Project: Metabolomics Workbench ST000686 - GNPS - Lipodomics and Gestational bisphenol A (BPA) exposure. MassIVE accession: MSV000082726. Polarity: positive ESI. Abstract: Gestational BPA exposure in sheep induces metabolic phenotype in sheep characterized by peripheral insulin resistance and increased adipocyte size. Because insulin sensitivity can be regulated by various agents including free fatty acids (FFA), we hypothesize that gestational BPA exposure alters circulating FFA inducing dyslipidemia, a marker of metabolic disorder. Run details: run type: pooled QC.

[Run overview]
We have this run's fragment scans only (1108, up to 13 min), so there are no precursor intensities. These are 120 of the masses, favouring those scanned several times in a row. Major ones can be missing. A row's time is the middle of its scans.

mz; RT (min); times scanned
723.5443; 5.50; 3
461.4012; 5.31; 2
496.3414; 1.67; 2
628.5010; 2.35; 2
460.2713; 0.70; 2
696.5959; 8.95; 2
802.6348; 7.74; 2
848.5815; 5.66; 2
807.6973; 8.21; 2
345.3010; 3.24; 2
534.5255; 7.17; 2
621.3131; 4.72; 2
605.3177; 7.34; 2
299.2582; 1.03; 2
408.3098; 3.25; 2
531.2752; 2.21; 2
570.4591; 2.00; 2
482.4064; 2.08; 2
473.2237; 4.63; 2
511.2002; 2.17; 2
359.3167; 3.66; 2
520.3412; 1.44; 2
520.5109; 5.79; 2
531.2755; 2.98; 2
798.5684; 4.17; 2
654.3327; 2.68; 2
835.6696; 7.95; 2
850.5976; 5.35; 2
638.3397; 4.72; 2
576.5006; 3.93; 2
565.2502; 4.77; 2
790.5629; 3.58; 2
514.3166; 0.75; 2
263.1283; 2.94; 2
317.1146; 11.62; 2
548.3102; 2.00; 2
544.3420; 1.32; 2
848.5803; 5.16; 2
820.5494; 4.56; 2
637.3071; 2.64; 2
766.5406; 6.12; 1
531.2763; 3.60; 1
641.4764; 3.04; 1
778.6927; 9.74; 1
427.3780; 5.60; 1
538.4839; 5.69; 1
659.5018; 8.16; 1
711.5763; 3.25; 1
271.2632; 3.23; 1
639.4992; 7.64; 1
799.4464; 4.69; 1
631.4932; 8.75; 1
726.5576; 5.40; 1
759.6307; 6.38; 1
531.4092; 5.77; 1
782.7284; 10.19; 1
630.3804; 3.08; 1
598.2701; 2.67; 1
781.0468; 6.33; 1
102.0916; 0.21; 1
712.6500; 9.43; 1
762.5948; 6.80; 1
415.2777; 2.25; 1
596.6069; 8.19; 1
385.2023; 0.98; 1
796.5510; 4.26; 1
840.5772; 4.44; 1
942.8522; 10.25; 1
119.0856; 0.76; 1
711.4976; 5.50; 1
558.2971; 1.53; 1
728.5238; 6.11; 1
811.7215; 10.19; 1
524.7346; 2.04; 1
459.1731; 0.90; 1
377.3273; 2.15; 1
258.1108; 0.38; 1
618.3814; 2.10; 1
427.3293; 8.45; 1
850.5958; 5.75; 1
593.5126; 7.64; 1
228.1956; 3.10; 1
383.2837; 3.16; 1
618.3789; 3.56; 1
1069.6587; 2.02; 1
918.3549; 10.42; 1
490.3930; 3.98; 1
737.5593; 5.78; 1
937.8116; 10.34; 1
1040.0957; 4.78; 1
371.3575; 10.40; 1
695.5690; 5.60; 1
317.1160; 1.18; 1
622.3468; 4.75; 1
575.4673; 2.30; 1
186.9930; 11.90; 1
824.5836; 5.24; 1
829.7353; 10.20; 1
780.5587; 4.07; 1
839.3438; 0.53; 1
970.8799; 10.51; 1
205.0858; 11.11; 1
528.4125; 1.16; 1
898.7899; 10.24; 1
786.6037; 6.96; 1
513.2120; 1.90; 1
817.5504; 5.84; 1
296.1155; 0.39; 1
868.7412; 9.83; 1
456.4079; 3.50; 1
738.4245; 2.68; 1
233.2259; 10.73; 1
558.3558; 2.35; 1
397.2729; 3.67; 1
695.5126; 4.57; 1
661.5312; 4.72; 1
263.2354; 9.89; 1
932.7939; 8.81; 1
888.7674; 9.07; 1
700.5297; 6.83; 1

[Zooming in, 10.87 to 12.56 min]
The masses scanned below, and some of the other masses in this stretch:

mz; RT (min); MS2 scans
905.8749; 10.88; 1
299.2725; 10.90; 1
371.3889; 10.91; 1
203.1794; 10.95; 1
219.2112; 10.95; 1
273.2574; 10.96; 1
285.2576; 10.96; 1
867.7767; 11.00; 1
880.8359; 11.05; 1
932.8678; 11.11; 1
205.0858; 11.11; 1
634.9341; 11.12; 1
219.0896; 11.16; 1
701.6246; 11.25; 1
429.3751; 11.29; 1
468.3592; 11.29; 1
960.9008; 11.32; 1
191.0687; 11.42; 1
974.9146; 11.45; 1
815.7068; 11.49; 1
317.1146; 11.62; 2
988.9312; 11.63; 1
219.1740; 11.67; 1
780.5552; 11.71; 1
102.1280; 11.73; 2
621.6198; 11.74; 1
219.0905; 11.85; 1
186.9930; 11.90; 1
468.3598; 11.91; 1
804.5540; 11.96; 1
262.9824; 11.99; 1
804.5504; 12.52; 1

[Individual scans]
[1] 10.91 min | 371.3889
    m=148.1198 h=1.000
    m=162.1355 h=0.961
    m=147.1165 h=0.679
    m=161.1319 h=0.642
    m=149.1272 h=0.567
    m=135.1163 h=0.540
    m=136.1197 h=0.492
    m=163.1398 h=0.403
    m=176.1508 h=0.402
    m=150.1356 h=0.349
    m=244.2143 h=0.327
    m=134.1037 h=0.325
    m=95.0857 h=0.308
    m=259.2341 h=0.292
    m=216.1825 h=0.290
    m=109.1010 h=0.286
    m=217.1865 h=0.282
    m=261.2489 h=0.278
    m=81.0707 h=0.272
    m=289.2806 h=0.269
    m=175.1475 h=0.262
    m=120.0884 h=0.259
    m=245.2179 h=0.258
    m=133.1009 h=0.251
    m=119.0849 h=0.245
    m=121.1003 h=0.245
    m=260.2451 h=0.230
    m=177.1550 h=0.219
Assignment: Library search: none. No formula scored well. Fragments with one fitting formula: 161.1319 C12H17+, 149.1272 C6H17N2O2+, 147.1165 C11H15+, 135.1163 C10H15+, 133.1009 C10H13+, 121.1003 C9H13+, 119.0849 C9H11+, 109.1010 C8H13+, 95.0857 C7H11+, 81.0707 C6H9+.

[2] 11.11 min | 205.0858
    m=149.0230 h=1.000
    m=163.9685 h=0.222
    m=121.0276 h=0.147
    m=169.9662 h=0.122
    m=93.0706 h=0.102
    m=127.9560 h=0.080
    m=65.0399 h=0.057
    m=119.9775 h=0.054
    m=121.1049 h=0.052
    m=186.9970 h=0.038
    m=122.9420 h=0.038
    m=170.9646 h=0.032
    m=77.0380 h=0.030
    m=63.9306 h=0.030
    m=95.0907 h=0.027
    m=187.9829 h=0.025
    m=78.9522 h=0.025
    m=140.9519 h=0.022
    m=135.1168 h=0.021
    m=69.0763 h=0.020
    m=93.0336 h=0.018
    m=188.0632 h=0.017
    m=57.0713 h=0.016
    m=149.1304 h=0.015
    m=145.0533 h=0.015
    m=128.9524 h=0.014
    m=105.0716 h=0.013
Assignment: Likely Monobutyl phthalate, CCCCOC(=O)c1ccccc1C(=O)O or a close isomer (C12H14O4, [M+H-H2O]+). Likely class: Benzene and substituted derivatives.
Peak assignments: m/z 93.0706 C7H9+; m/z 121.0276 C7H5O2+ (C5H8O lost); m/z 149.0230 C8H5O3+ (C4H8 lost)
Candidates for C12H14O4 [M+H-H2O]+, with the chance of each: Monobutyl phthalate, CCCCOC(=O)c1ccccc1C(=O)O: 0.39; not listed: 0.61

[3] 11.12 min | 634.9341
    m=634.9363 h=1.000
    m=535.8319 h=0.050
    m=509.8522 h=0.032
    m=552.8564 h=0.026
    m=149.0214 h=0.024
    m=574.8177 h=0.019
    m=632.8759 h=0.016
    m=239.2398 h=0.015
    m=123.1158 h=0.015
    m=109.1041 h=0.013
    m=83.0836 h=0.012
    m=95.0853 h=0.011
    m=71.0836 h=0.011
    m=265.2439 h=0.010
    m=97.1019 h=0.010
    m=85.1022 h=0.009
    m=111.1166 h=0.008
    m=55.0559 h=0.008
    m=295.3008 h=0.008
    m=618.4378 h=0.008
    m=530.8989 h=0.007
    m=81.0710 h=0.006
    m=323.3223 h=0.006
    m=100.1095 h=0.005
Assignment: Reads as inorganic or metal-containing ion. A better scan would help confirm this.

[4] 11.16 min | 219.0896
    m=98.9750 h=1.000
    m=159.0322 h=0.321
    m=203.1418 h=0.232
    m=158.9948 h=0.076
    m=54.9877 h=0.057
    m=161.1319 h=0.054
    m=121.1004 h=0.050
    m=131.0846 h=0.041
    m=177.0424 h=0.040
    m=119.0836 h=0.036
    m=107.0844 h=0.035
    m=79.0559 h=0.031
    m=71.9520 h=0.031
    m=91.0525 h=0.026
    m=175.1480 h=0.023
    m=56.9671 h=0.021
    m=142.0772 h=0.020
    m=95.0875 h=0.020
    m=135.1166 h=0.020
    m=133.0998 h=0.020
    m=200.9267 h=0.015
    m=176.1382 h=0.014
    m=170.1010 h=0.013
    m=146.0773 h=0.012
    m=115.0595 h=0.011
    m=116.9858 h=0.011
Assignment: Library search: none. Tentative formulas, best first: C8H16N2O3P+, score 0.19.

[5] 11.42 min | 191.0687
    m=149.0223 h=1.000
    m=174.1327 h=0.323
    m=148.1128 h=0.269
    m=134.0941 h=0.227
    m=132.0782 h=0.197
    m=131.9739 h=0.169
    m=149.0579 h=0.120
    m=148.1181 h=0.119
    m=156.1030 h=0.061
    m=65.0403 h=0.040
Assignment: Tentative composition C9H12NaO3+.

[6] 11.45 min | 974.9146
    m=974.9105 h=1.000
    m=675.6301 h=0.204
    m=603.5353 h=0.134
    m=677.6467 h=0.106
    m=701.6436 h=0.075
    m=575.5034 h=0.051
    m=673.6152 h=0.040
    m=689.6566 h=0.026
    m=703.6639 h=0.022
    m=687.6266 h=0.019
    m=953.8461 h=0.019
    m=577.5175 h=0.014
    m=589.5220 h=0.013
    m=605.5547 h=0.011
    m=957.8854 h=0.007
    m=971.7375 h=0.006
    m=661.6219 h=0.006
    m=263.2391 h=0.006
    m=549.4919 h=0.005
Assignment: Level 3: TG 59:2 | C62H116O6 | [M+NH4]+.
Peak assignments: m/z 575.5034 C37H67O4+; m/z 577.5175 C37H69O4+; m/z 589.5220 C38H69O4+; m/z 603.5353 C39H71O4+; m/z 673.6152 C44H81O4+; m/z 675.6301 C44H83O4+; m/z 677.6467 C44H85O4+; m/z 687.6266 C45H83O4+; m/z 701.6436 C46H85O4+; m/z 974.9105 C62H120NO6+ precursor

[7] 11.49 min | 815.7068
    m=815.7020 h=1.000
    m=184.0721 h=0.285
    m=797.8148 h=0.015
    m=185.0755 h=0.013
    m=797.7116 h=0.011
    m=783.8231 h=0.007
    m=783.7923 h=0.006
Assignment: [M+H]+ of SM 42:1;O2, C47H95N2O6P (rule-based lipid annotation).
Peak assignments: m/z 184.0721 C5H15NO4P+; m/z 815.7020 C47H96N2O6P+ precursor

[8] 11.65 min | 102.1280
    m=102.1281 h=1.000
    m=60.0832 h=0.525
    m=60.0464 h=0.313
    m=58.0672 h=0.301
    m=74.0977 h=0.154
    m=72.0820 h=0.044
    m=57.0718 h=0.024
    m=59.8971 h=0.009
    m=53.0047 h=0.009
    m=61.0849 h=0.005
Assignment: Tentative composition C6H16N+.

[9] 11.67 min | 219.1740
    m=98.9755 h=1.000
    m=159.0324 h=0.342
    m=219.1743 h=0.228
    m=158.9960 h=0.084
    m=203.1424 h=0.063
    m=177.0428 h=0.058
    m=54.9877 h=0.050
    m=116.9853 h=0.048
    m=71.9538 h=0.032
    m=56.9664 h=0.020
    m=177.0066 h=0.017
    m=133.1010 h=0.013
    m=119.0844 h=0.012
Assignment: Tentative composition C15H23O+. The call may need more than this one scan. Much of the strong signal is not assigned to this ion.

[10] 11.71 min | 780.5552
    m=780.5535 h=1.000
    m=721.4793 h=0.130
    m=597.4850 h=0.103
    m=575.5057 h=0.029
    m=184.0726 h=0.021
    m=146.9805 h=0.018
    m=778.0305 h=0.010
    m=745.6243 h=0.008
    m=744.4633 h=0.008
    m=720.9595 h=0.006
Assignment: Tentative composition C42H80NNaO8P+. A better scan would help confirm this.
Peak assignments: m/z 146.9805 C2H5NaO4P+; m/z 721.4793 C39H71NaO8P+ (C3H9N lost); m/z 780.5535 C42H80NNaO8P+ precursor

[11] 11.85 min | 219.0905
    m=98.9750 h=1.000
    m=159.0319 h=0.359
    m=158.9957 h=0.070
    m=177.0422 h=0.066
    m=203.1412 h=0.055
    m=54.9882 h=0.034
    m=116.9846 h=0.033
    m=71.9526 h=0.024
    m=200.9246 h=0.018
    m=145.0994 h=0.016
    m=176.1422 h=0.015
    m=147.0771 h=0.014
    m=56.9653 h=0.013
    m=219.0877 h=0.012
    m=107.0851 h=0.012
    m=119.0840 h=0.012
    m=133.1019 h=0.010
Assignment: Reads as metal adduct ion.

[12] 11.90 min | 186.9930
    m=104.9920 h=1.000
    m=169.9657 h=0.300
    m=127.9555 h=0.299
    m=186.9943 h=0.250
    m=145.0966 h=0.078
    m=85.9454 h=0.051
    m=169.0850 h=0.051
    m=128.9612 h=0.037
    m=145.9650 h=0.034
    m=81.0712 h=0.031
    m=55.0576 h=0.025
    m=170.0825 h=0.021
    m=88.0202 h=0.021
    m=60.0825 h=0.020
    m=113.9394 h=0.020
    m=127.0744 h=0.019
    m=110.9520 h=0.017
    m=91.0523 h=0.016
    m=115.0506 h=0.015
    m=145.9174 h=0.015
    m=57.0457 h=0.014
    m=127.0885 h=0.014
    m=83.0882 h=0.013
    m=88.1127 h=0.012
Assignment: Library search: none. No formula scored well. Neutral losses: NH3 to 169.9657.

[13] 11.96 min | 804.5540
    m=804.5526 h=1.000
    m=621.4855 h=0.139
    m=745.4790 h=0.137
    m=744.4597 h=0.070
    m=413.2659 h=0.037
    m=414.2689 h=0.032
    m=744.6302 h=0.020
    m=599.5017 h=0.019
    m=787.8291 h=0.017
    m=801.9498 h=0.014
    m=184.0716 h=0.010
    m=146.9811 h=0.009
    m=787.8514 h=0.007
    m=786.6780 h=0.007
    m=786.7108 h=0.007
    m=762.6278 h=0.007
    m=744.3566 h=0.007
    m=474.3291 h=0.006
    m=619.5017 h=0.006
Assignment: Ion formula C44H80NNaO8P+; adduct and structure open. Likely class: Glycerophospholipids.
Peak assignments: m/z 146.9811 C2H5NaO4P+; m/z 474.3291 C23H50NNaO5P+; m/z 745.4790 C41H71NaO8P+ (C3H9N lost); m/z 804.5526 C44H80NNaO8P+ precursor

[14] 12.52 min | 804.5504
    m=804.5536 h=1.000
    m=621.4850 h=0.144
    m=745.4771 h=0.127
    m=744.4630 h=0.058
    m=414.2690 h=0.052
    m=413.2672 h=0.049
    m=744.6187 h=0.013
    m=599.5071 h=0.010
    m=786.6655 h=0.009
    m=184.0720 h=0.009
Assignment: Ion formula C44H80NNaO8P+; adduct and structure open. Likely class: Glycerophospholipids.
Peak assignments: m/z 745.4771 C41H71NaO8P+ (C3H9N lost); m/z 804.5536 C44H80NNaO8P+ precursor

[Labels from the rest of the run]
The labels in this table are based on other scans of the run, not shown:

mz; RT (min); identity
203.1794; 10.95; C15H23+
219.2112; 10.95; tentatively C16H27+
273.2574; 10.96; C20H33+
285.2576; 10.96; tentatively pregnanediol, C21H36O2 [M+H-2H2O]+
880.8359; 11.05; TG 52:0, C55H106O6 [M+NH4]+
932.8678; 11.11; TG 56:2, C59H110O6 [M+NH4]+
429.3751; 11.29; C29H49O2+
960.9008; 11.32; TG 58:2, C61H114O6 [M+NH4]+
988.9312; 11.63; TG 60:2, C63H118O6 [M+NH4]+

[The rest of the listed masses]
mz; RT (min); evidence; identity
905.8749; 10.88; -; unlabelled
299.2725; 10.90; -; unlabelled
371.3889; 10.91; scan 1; unlabelled
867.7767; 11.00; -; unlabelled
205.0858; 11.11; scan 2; likely Monobutyl phthalate or an isomer, C12H14O4 [M+H-H2O]+, usually a lab contaminant
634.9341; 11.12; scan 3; probably an inorganic or metal-containing ion
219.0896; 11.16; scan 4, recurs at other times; unlabelled (perhaps background, or a peak's tail)
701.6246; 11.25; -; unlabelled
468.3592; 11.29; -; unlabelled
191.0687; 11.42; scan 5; tentatively C9H12NaO3+
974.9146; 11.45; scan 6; TG 59:2, C62H116O6 [M+NH4]+
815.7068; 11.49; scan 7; SM 42:1;O2, C47H95N2O6P [M+H]+
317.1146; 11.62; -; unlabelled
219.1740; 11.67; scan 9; tentatively C15H23O+ (the spectrum may be mixed)
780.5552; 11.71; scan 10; tentatively C42H80NNaO8P+
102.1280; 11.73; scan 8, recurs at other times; tentatively C6H16N+ (perhaps background, or a peak's tail)
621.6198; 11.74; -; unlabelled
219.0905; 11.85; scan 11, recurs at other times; probably a metal adduct ion (perhaps background, or a peak's tail)
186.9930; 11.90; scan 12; unlabelled
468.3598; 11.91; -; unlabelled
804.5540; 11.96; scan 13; C44H80NNaO8P+
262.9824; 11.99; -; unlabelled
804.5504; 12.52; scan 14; C44H80NNaO8P+